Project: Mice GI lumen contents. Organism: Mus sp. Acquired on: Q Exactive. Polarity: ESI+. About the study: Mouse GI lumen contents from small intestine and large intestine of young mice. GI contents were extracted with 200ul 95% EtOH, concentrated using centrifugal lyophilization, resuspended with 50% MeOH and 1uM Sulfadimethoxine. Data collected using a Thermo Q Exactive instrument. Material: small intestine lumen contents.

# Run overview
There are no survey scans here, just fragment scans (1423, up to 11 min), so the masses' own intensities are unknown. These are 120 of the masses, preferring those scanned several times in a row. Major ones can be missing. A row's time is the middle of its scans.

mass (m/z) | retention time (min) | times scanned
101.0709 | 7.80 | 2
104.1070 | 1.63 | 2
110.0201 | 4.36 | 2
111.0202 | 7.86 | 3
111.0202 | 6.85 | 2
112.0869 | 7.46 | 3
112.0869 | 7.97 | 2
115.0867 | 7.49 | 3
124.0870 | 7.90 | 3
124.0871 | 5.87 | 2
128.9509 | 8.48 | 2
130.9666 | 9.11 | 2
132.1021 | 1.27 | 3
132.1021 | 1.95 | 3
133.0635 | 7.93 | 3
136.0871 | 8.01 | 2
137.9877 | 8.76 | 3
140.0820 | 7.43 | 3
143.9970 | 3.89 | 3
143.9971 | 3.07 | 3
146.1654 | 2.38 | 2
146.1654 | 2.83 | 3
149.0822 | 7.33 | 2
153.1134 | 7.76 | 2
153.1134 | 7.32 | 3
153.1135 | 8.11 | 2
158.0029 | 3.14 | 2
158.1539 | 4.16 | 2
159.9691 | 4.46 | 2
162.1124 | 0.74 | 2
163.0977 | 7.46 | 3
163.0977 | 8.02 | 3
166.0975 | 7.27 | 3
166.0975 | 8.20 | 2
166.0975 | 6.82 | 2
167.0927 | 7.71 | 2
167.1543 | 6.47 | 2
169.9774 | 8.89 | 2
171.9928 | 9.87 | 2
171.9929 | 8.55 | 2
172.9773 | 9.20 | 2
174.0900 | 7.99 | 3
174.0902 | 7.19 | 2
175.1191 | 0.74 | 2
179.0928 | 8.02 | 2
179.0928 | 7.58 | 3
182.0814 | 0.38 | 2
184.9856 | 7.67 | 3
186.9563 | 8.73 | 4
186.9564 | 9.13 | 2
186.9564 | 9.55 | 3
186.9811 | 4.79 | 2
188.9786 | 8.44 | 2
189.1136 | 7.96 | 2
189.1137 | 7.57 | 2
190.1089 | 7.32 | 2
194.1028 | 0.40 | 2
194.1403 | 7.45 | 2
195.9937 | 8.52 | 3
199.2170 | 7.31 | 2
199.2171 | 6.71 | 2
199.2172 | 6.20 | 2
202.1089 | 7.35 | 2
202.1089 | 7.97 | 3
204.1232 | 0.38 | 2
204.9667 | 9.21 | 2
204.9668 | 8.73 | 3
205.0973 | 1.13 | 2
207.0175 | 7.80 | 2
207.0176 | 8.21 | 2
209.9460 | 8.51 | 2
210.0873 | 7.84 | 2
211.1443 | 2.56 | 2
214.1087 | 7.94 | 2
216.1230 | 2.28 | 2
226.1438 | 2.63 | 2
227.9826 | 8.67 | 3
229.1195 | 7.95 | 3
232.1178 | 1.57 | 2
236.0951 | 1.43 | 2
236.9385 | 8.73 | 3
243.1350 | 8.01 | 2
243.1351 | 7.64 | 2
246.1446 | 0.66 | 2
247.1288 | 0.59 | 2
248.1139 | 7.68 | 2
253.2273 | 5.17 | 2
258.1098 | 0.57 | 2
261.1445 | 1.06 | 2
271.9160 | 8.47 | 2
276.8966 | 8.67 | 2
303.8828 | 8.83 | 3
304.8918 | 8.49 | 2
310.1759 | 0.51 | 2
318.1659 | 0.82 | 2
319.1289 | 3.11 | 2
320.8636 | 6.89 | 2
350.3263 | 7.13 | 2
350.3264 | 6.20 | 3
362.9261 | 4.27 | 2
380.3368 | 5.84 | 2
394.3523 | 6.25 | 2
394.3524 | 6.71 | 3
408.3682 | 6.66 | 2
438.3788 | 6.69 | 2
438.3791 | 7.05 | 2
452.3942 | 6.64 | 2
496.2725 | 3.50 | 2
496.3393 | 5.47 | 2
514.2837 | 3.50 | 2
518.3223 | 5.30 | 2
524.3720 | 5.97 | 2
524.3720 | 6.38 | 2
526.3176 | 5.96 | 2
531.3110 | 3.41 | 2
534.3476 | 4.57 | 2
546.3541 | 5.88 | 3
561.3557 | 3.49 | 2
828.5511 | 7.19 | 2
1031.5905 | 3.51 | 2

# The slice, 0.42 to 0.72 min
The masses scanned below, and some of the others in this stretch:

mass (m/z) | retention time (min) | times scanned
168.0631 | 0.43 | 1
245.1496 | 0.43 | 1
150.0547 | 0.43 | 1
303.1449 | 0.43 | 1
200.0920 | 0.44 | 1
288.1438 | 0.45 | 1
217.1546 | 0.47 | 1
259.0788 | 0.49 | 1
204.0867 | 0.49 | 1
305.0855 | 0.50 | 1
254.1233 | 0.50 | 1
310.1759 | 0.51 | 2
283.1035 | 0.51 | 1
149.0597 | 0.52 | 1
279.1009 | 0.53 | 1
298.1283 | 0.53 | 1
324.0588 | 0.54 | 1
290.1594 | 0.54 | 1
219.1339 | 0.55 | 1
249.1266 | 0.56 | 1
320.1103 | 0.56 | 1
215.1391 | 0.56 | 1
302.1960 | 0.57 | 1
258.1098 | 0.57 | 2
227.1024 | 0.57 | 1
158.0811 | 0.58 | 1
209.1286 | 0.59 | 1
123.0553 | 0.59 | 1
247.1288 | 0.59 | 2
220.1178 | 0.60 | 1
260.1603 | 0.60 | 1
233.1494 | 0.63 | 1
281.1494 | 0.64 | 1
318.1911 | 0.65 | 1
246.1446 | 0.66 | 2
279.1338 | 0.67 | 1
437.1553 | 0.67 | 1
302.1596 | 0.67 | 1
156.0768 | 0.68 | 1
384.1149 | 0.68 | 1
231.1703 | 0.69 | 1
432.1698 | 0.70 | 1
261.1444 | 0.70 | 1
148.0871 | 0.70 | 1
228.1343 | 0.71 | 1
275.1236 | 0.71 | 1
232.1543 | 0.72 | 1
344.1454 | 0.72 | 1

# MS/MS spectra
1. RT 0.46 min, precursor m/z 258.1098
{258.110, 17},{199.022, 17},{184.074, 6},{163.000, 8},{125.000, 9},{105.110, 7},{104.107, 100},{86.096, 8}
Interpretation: [M]+, C8H21NO6P, OC(CO)COP(=O)(O)OCC[N+](C)(C)C, Glycero-3-phosphocholine [level 2].
Annotated peaks:
  258.110 precursor
  184.074 C5H15NO4P+ loss of C3H6O2
  125.000 C2H6O4P+ loss of C6H15NO2
  104.107 C5H14NO+ loss of C3H7O5P
  86.096 C5H12N+ loss of C3H9O6P

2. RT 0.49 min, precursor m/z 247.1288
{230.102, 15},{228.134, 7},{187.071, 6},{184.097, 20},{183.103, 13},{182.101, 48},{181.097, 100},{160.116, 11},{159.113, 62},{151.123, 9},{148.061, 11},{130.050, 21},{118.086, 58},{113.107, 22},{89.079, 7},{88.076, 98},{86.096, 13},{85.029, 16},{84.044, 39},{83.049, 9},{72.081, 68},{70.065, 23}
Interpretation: Ion C10H19N2O5+, likely [M+H]+ of C10H18N2O5; structure open. Likely class: Carboxylic acids and derivatives.
Annotated peaks:
  230.102 C10H16NO5+ loss of NH3
  187.071 C7H11N2O4+ loss of C3H8O
  184.097 C9H14NO3+ loss of CH5NO2
  181.097 C9H13N2O2+
  159.113 C7H15N2O2+ loss of C3H4O3
  151.123 C9H15N2+ loss of CH4O5
  148.061 C5H10NO4+ loss of C5H9NO
  130.050 C5H8NO3+ loss of C5H11NO2
  118.086 C5H12NO2+ loss of C5H7NO3
  113.107 C6H13N2+ loss of C4H6O5
  88.076 C4H10NO+ loss of C6H9NO4
  86.096 C5H12N+ loss of C5H7NO5
  85.029 C4H5O2+ loss of C6H14N2O3
  84.044 C4H6NO+ loss of C6H13NO4
  83.049 C5H7O+ loss of C5H12N2O4
  72.081 C4H10N+ loss of C6H9NO5
  70.065 C4H8N+ loss of C6H11NO5
Structure candidates for C10H18N2O5 [M+H]+, most likely first:
  gamma-glutamylvaline, CC(C)C(NC(=O)CCC(N)C(=O)O)C(=O)O 25%
  2-amino-5-[[(1S)-1-carboxybutyl]amino]-5-oxopentanoic acid, CCCC(NC(=O)CCC(N)C(=O)O)C(=O)O 6%
  none of these 69%

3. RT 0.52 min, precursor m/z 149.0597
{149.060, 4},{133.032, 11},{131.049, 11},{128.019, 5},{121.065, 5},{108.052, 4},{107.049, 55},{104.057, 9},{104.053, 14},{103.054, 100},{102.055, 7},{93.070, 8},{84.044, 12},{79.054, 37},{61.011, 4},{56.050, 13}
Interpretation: Ion C9H9O2+, likely [M+H]+ of C9H8O2; structure open.
Annotated peaks:
  149.060 precursor
  131.049 C9H7O+ loss of H2O
  121.065 C8H9O+ loss of CO
  107.049 C7H7O+ loss of C2H2O
  103.054 C8H7+ loss of CH2O2
  93.070 C7H9+ loss of C2O2
  79.054 C6H7+ loss of C3H2O2

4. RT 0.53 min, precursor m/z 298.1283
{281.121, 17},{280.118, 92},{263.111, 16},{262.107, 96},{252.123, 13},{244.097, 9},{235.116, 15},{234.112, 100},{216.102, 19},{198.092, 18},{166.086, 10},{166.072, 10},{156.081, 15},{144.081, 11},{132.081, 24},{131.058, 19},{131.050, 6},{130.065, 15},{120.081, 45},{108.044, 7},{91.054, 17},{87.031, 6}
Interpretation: Level 3: related to the [M+H]+ ion of a known compound, O=CC(NC(Cc1ccccc1)C(=O)O)C(O)C(O)C(O)CO, with -CH2O (-30.0106 Da). That gives C14H19NO6 ([M+H]+). The scaffold is a hypothesis.
Annotated peaks:
  280.118 C14H18NO5+ loss of H2O
  262.107 C14H16NO4+ loss of 2 H2O
  252.123 C13H18NO4+ loss of CH2O2
  244.097 C14H14NO3+ loss of 3 H2O
  234.112 C13H16NO3+ loss of CH2O2 + H2O
  216.102 C13H14NO2+
  198.092 C13H12NO+
  166.086 C9H12NO2+ loss of C5H8O4
  156.081 C11H10N+
  144.081 C10H10N+ loss of C4H10O6
  132.081 C9H10N+ loss of C5H10O6
  131.050 C9H7O+ loss of C5H13NO5
  130.065 C9H8N+ loss of C5H12O6
  120.081 C8H10N+ loss of C6H10O6
  91.054 C7H7+

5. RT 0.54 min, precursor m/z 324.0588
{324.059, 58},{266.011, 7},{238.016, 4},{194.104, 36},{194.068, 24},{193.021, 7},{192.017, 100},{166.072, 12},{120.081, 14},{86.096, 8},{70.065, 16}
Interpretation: Ion C9H15N3O8P+, likely [M+H]+ of C9H14N3O8P; structure open. A better scan would help confirm this.
Annotated peaks:
  324.059 precursor
  192.017 C4H7N3O4P+ loss of C5H8O4
  120.081 C8H10N+
  86.096 C5H12N+
  70.065 C4H8N+
Structure candidates for C9H14N3O8P [M+H]+, most likely first:
  O=c1nc(NP(=O)(O)O)ccn1C1OC(CO)C(O)C1O 7%
  N=c1ccn(C2OC(CO)C(O)C2O)c(=O)n1P(=O)(O)O 4%
  none of these 89%

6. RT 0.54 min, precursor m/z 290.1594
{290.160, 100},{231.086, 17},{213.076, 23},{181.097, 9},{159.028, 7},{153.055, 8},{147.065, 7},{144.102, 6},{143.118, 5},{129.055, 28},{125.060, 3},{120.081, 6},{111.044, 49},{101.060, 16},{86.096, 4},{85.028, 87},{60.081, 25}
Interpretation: Fragments are those of a acylcarnitine. Mass fits CAR 6:1;O2, C13H23NO6, as [M+H]+.
Annotated peaks:
  290.160 precursor
  231.086 C10H15O6+ loss of C3H9N
  213.076 C10H13O5+
  153.055 C8H9O3+
  147.065 C6H11O4+ loss of C7H13NO2
  144.102 C7H14NO2+ loss of C6H10O4
  129.055 C6H9O3+ loss of C7H15NO3
  125.060 C7H9O2+ loss of C6H15NO4
  120.081 C8H10N+
  111.044 C6H7O2+ loss of C7H17NO4
  101.060 C5H9O2+ loss of C8H15NO4
  86.096 C5H12N+
  85.028 C4H5O2+
  60.081 C3H10N+

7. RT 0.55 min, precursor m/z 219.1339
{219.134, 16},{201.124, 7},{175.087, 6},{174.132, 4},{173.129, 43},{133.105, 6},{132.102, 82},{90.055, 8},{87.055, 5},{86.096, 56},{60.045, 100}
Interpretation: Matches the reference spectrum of Serylleucine. Formula C9H18N2O4, ion [M+H]+, structure CC(C)CC(NC(=O)C(N)CO)C(=O)O. Stereochemistry is not determined. Compound class: Organic acids and derivatives / Carboxylic acids and derivatives.
Annotated peaks:
  219.134 precursor
  201.124 C9H17N2O3+ loss of H2O
  173.129 C8H17N2O2+ loss of CH2O2
  132.102 C6H14NO2+ loss of C3H5NO2
  90.055 C3H8NO2+ loss of C6H11NO2
  87.055 C3H7N2O+ loss of C6H12O3
  86.096 C5H12N+ loss of C4H7NO4
  60.045 C2H6NO+ loss of C7H13NO3

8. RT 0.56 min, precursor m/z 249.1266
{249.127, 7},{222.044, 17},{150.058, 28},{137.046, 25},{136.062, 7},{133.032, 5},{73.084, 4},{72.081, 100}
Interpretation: [M+H]+ of C10H20N2O3S; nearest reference CSCCC(NC(=O)C(N)C(C)C)C(=O)O, or a close isomer. Compound class: Carboxylic acids and derivatives.
Annotated peaks:
  249.127 precursor
  150.058 C5H12NO2S+ loss of C5H9NO
  133.032 C5H9O2S+ loss of C5H12N2O
  72.081 C4H10N+ loss of C6H11NO3S

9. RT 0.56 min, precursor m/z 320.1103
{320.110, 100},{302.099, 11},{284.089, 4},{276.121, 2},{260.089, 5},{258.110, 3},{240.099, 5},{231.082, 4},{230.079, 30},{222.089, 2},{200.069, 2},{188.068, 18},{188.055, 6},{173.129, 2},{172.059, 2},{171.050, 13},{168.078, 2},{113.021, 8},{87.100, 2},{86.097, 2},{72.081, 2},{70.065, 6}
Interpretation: Comes out with scan 4, and the two masses fit one molecule, C14H19NO6, as [M+H]+ there and [M+Na]+ here. [M+Na]+ of C14H19NO6; best candidate, uncertain: O=C(O)C(Cc1ccccc1)NCC(=O)C(O)C(O)CO. Likely class: Carboxylic acids and derivatives.
Annotated peaks:
  320.110 precursor
  302.099 C14H17NNaO5+ loss of H2O
  276.121 C13H19NNaO4+ loss of CO2
  260.089 C12H15NNaO4+ loss of C2H4O2
  258.110 C13H17NNaO3+ loss of CH2O3
  240.099 C13H15NNaO2+ loss of CH4O4
  230.079 C11H13NNaO3+ loss of C3H6O3
  200.069 C10H11NNaO2+ loss of C4H8O4
  188.068 C9H11NNaO2+ loss of C5H8O4
  188.055 C7H10NO5+ loss of C7H9NaO
  172.059 C5H11NNaO4+ loss of C9H8O2
  168.078 C10H11NNa+ loss of C4H8O6
  113.021 C3H6NaO3+
  86.097 C5H12N+
  72.081 C4H10N+
  70.065 C4H8N+
Structure candidates for C14H19NO6 [M+Na]+, most likely first:
  O=C(O)C(Cc1ccccc1)NCC(=O)C(O)C(O)CO 68%
  O=C(O)C(Cc1ccccc1)NC1OC(CO)C(O)C1O 3%
  O=C(O)C(Cc1ccccc1)NCC1(O)OCC(O)C1O 3%
  none of these 26%

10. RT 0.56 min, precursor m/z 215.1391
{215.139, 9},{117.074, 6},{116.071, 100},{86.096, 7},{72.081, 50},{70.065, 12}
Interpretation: [M+H]+ of Valylproline (C10H18N2O3); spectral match. CC(C)C(N)C(=O)N1CCCC1C(=O)O. Compound class: Organic acids and derivatives > Carboxylic acids and derivatives.
Annotated peaks:
  215.139 precursor
  116.071 C5H10NO2+ loss of C5H9NO
  86.096 C5H12N+ loss of C5H7NO3
  72.081 C4H10N+ valine immonium
  70.065 C4H8N+ pyrrolinium (proline/pyrrolidine immonium)

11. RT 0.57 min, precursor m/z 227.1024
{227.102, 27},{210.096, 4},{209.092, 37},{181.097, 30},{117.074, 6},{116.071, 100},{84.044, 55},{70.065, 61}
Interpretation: Neutral formula C10H14N2O4 ([M+H]+); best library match PyroGlu-Pro, SMILES O=C1CCC(C(=O)N2CCCC2C(=O)O)N1. Belongs to Organic acids and derivatives / Carboxylic acids and derivatives.
Annotated peaks:
  227.102 precursor
  209.092 C10H13N2O3+ loss of H2O
  181.097 C9H13N2O2+ loss of CH2O2
  116.071 C5H10NO2+ loss of C5H5NO2
  84.044 C4H6NO+ loss of C6H9NO3
  70.065 C4H8N+ pyrrolinium (proline/pyrrolidine immonium)

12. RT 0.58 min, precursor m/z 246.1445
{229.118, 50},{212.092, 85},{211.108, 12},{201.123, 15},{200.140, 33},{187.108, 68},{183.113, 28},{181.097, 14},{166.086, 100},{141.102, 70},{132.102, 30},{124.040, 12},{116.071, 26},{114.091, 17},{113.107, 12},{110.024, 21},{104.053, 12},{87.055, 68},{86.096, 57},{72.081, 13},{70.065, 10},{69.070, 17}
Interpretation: Ion C10H20N3O4+, likely [M+H]+ of C10H19N3O4; structure open. Likely class: Carboxylic acids and derivatives.
Annotated peaks:
  229.118 C10H17N2O4+ loss of NH3
  211.108 C10H15N2O3+ loss of H2O + NH3
  201.123 C9H17N2O3+ loss of CH3NO
  200.140 C9H18N3O2+ loss of CH2O2
  187.108 C8H15N2O3+ loss of C2H5NO
  183.113 C9H15N2O2+ loss of CH5NO2
  181.097 C9H13N2O2+
  166.086 C9H12NO2+
  141.102 C7H13N2O+ loss of C3H7NO3
  132.102 C6H14NO2+ loss of C4H6N2O2
  124.040 C6H6NO2+
  116.071 C5H10NO2+ loss of C5H10N2O2
  114.091 C6H12NO+ loss of C4H8N2O3
  113.107 C6H13N2+ loss of C4H7NO4
  110.024 C5H4NO2+
  87.055 C3H7N2O+ loss of C7H13NO3
  86.096 C5H12N+ loss of C5H8N2O4
  72.081 C4H10N+ loss of C6H10N2O4
  70.065 C4H8N+ loss of C6H12N2O4
  69.070 C5H9+ loss of C5H11N3O4
Structure candidates for C10H19N3O4 [M+H]+, most likely first:
  Asparaginyl-Isoleucine, CCC(C)C(NC(=O)C(N)CC(N)=O)C(=O)O 18%
  Asn-Leu, CC(C)CC(NC(=O)C(N)CC(N)=O)C(=O)O 4%
  none of these 78%

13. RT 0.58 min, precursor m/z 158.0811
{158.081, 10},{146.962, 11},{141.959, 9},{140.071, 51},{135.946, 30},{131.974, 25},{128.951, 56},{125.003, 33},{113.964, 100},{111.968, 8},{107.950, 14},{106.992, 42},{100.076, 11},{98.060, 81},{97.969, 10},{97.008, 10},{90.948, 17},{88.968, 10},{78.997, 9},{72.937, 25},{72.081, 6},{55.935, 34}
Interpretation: Ion C7H12NO3+, likely [M+H]+ of C7H11NO3; structure open. Much of the strong signal is not assigned to this ion.

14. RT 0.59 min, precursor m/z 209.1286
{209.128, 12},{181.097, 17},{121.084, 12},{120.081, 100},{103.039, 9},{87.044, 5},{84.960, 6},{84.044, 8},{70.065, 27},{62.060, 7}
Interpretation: Ion formula C11H17N2O2+; adduct and structure open.
Annotated peaks:
  209.128 precursor
  181.097 C9H13N2O2+ loss of C2H4
  120.081 C8H10N+ loss of C3H7NO2
  87.044 C4H7O2+ loss of C7H10N2
  84.044 C4H6NO+ loss of C7H11NO
  70.065 C4H8N+ loss of C7H9NO2
  62.060 C2H8NO+ loss of C9H9NO

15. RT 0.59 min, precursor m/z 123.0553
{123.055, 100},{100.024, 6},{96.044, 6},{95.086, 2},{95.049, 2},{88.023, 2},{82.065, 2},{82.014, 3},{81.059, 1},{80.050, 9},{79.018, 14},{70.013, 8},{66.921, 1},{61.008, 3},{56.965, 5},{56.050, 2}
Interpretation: [M+H]+ of C6H6N2O: Nicotinamide, NC(=O)c1cccnc1. Likely class: Pyridines and derivatives.
Annotated peaks:
  123.055 precursor
  96.044 C5H6NO+ loss of HCN
  80.050 C5H6N+ loss of HNCO
  79.018 C5H3O+ loss of CH4N2
  56.050 C3H6N+ loss of C3HNO
Structure candidates for C6H6N2O [M+H]+, most likely first:
  Nicotinamide, NC(=O)c1cccnc1 92%
  none of these 8%

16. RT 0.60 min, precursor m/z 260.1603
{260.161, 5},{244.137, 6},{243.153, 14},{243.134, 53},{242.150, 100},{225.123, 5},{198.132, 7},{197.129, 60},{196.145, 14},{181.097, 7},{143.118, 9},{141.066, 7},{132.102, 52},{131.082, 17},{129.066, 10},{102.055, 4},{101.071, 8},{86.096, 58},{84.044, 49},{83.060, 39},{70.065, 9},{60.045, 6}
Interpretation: Ion C11H22N3O4+, likely [M+H]+ of C11H21N3O4; structure open. Likely class: Carboxylic acids and derivatives.
Annotated peaks:
  260.161 precursor
  243.134 C11H19N2O4+ loss of NH3
  242.150 C11H20N3O3+ loss of H2O
  225.123 C11H17N2O3+ loss of H2O + NH3
  197.129 C10H17N2O2+ loss of CH5NO2
  196.145 C10H18N3O+ loss of CH2O2 + H2O
  181.097 C9H13N2O2+
  143.118 C7H15N2O+ loss of C4H7NO3
  141.066 C6H9N2O2+ loss of C5H13NO2
  132.102 C6H14NO2+ loss of C5H8N2O2
  131.082 C5H11N2O2+ loss of C6H11NO2
  129.066 C5H9N2O2+ loss of C6H13NO2
  102.055 C4H8NO2+ loss of C7H14N2O2
  101.071 C4H9N2O+ loss of C7H13NO3
  86.096 C5H12N+ loss of C6H10N2O4
  84.044 C4H6NO+ loss of C7H16N2O3
  83.060 C4H7N2+ loss of C7H15NO4
  70.065 C4H8N+ loss of C7H14N2O4
  60.045 C2H6NO+
Structure candidates for C11H21N3O4 [M+H]+, most likely first:
  Gln-Ile, CCC(C)C(NC(=O)C(N)CCC(N)=O)C(=O)O 10%
  Gln-Leu, CC(C)CC(NC(=O)C(N)CCC(N)=O)C(=O)O 6%
  none of these 84%

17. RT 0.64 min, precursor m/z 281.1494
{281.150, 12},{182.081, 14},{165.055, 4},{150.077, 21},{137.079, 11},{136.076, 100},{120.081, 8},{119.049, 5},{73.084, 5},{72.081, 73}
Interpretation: Tentatively Val-Tyr, CC(C)C(N)C(=O)NC(Cc1ccc(O)cc1)C(=O)O or a related isomer (C14H20N2O4, [M+H]+). Likely class: Carboxylic acids and derivatives.
Annotated peaks:
  281.150 precursor
  182.081 C9H12NO3+ loss of C5H9NO
  165.055 C9H9O3+ loss of C5H12N2O
  136.076 C8H10NO+ loss of C6H11NO3
  120.081 C8H10N+ loss of C6H11NO4
  119.049 C8H7O+ loss of C6H14N2O3
  72.081 C4H10N+
Structure candidates for C14H20N2O4 [M+H]+, most likely first:
  Val-Tyr, CC(C)C(N)C(=O)NC(Cc1ccc(O)cc1)C(=O)O 22%
  Tyrosyl-Valine, CC(C)C(NC(=O)C(N)Cc1ccc(O)cc1)C(=O)O 5%
  none of these 73%

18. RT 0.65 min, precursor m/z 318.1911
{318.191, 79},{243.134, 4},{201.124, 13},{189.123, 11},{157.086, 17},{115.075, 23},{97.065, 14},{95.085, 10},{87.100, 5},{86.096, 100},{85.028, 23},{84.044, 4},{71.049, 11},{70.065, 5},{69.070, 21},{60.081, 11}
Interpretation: Best ion formula, uncertain: C15H28NO6+.
Annotated peaks:
  318.191 precursor
  157.086 C8H13O3+ loss of C7H15NO3
  115.075 C6H11O2+
  97.065 C6H9O+
  95.085 C7H11+
  86.096 C5H12N+
  85.028 C4H5O2+
  84.044 C4H6NO+
  71.049 C4H7O+
  70.065 C4H8N+
  69.070 C5H9+
  60.081 C3H10N+

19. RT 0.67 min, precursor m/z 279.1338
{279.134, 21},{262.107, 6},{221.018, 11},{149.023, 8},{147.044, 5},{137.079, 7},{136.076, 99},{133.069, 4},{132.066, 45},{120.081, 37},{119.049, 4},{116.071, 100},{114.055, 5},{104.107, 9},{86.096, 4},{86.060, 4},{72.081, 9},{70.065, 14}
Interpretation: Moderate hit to tyrosyl-proline, NC(Cc1ccc(O)cc1)C(=O)N1CCCC1C(=O)O; C14H18N2O4 as [M+H]+. The formula is firmer than the structure. Compound class: Organic acids and derivatives / Carboxylic acids and derivatives.
Annotated peaks:
  279.134 precursor
  262.107 C14H16NO4+ loss of NH3
  147.044 C9H7O2+ loss of C5H12N2O2
  136.076 C8H10NO+ loss of C6H9NO3
  132.066 C5H10NO3+ loss of C9H9NO
  120.081 C8H10N+ loss of C6H9NO4
  119.049 C8H7O+ loss of C6H12N2O3
  116.071 C5H10NO2+ loss of C9H9NO2
  114.055 C5H8NO2+ loss of C9H11NO2
  86.096 C5H12N+ loss of C9H7NO4
  72.081 C4H10N+
  70.065 C4H8N+

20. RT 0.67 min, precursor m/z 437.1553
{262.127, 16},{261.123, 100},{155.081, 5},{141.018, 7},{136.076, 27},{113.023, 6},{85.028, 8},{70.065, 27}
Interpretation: Ion C20H25N2O9+, likely [M+H]+ of C20H24N2O9; structure open. Likely class: Organooxygen compounds.
Annotated peaks:
  261.123 C14H17N2O3+ loss of C6H8O6
  155.081 C7H11N2O2+
  141.018 C6H5O4+
  136.076 C8H10NO+
  113.023 C5H5O3+
  85.028 C4H5O2+
  70.065 C4H8N+
Structure candidates for C20H24N2O9 [M+H]+, most likely first:
  O=C(O)C1OC(Oc2ccc(CC3NC(=O)C4CCCN4C3=O)cc2)C(O)C(O)C1O (in silico) 22%
  none of these 78%

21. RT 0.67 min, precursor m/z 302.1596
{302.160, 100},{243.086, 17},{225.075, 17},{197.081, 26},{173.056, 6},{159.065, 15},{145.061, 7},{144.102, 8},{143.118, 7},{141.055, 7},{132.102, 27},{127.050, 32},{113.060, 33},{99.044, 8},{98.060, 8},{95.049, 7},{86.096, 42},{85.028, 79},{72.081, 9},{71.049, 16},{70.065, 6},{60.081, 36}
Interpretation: Level 3: CAR 7:2;O2 | C14H23NO6 | [M+H]+.
Annotated peaks:
  302.160 precursor
  243.086 C11H15O6+ loss of C3H9N
  225.075 C11H13O5+
  197.081 C10H13O4+ loss of C4H11NO2
  159.065 C7H11O4+ loss of C7H13NO2
  144.102 C7H14NO2+ loss of C7H10O4
  141.055 C7H9O3+ loss of C7H15NO3
  132.102 C6H14NO2+ loss of C8H10O4
  113.060 C6H9O2+ loss of C8H15NO4
  99.044 C5H7O2+
  98.060 C5H8NO+
  95.049 C6H7O+
  86.096 C5H12N+
  85.028 C4H5O2+
  72.081 C4H10N+
  71.049 C4H7O+
  70.065 C4H8N+
  60.081 C3H10N+

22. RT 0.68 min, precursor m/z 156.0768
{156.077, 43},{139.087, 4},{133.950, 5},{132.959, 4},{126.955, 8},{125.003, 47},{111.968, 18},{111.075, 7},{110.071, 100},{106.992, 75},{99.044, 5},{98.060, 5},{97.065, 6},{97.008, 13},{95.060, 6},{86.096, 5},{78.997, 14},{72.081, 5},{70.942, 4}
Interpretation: [M+H]+ of C6H9N3O2: histidine, NC(Cc1c[nH]cn1)C(=O)O. Much of the strong signal is not assigned to this ion.

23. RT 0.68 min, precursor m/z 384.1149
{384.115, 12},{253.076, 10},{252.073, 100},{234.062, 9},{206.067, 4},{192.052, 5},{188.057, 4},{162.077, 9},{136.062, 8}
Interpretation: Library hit: S-N6-succinyladenosine; C14H17N5O8; [M+H]+; O=C(O)CC(Nc1ncnc2c1ncn2C1OC(CO)C(O)C1O)C(=O)O. Belongs to Nucleosides, nucleotides, and analogues / Purine nucleosides.
Annotated peaks:
  384.115 precursor
  252.073 C9H10N5O4+ loss of C5H8O4
  234.062 C9H8N5O3+ loss of C5H10O5
  206.067 C8H8N5O2+ loss of C6H10O6
  192.052 C7H6N5O2+ loss of C7H12O6
  188.057 C8H6N5O+ loss of C6H12O7
  162.077 C7H8N5+
  136.062 C5H6N5+ protonated adenine

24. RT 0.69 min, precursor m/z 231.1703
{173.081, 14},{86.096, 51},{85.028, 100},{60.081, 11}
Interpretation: Ion C11H23N2O3+, likely [M+H]+ of C11H22N2O3; structure open. Likely class: Carboxylic acids and derivatives.
Annotated peaks:
  86.096 C5H12N+ loss of C6H11NO3
  85.028 C4H5O2+ loss of C7H18N2O
  60.081 C3H10N+ loss of C8H13NO3
Structure candidates for C11H22N2O3 [M+H]+, most likely first:
  H-Ile-Val-OH, CCC(C)C(N)C(=O)NC(C(=O)O)C(C)C 11%
  Leucylvaline, CC(C)CC(N)C(=O)NC(C(=O)O)C(C)C 5%
  none of these 84%

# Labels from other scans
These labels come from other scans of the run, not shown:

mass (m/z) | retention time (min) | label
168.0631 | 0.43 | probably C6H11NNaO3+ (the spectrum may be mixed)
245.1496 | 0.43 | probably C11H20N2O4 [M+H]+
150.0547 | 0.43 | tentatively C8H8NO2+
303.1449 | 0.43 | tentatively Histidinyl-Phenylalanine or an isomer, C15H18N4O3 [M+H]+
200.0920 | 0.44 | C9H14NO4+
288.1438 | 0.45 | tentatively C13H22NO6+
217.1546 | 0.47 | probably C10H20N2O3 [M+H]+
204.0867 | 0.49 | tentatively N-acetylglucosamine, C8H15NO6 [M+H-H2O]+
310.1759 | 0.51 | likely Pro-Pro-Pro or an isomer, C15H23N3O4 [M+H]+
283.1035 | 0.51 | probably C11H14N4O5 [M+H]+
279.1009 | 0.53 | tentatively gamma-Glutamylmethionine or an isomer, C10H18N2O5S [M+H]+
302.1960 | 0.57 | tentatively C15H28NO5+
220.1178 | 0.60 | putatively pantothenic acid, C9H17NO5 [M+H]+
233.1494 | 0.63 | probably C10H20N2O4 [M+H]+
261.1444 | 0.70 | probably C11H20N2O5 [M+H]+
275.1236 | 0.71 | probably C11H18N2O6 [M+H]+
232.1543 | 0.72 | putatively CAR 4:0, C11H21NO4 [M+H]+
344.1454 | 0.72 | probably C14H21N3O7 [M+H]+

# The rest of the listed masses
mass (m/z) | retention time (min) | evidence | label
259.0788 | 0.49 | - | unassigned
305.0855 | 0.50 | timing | probably [M+Na]+ of the molecule that gives 283.1035 (C11H14N4O5)
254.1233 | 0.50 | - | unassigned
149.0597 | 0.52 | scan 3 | probably C9H8O2 [M+H]+
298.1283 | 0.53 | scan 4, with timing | probably [M+H]+ of the molecule that gives 320.1103 (tentatively O=C(O)C(Cc1ccccc1)NCC(=O)C(O)C(O)CO)
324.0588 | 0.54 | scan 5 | probably C9H14N3O8P [M+H]+
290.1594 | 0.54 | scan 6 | CAR 6:1;O2, C13H23NO6 [M+H]+
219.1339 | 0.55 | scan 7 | putatively Serylleucine or an isomer, C9H18N2O4 [M+H]+
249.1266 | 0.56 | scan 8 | tentatively CSCCC(NC(=O)C(N)C(C)C)C(=O)O or an isomer, C10H20N2O3S [M+H]+
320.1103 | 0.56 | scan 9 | tentatively O=C(O)C(Cc1ccccc1)NCC(=O)C(O)C(O)CO, C14H19NO6 [M+Na]+
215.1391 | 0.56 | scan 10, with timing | putatively Valylproline, C10H18N2O3 [M+H]+, though it may just be [M+H-H2O]+ of the molecule that gives 233.1494 (C10H20N2O4)
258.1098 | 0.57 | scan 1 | putatively Glycero-3-phosphocholine, C8H21NO6P [M]+
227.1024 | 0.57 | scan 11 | putatively PyroGlu-Pro, C10H14N2O4 [M+H]+
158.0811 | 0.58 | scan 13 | probably C7H11NO3 [M+H]+ (the spectrum may be mixed)
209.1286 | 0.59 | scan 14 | C11H17N2O2+
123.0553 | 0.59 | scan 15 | Nicotinamide, C6H6N2O [M+H]+
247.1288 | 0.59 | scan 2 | probably C10H18N2O5 [M+H]+
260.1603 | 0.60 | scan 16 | probably C11H21N3O4 [M+H]+
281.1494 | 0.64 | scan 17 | tentatively Val-Tyr or an isomer, C14H20N2O4 [M+H]+
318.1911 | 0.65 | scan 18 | tentatively C15H28NO6+
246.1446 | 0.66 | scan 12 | probably C10H19N3O4 [M+H]+
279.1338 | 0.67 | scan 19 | tentatively tyrosyl-proline or an isomer, C14H18N2O4 [M+H]+
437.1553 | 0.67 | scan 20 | probably C20H24N2O9 [M+H]+
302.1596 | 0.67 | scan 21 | CAR 7:2;O2, C14H23NO6 [M+H]+
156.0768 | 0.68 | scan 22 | likely histidine, C6H9N3O2 [M+H]+ (the spectrum may be mixed)
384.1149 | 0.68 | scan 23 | putatively S-N6-succinyladenosine, C14H17N5O8 [M+H]+
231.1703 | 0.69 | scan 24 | probably C11H22N2O3 [M+H]+
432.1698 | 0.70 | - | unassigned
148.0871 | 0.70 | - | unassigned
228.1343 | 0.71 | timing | probably [M+H-H2O]+ of the molecule that gives 246.1446 (C10H19N3O4)

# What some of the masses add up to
- At 0.51 min, 2 masses probably come from one molecule, C11H14N4O5: 283.1035 [M+H]+ and 305.0855 [M+Na]+.
- At 0.56 min, 2 masses probably come from one molecule, tentatively O=C(O)C(Cc1ccccc1)NCC(=O)C(O)C(O)CO (C14H19NO6): 320.1103 [M+Na]+ and 298.1283 [M+H]+.
- At 0.66 min, 2 masses probably come from one molecule, C10H19N3O4: 246.1446 [M+H]+ and 228.1343 [M+H-H2O]+.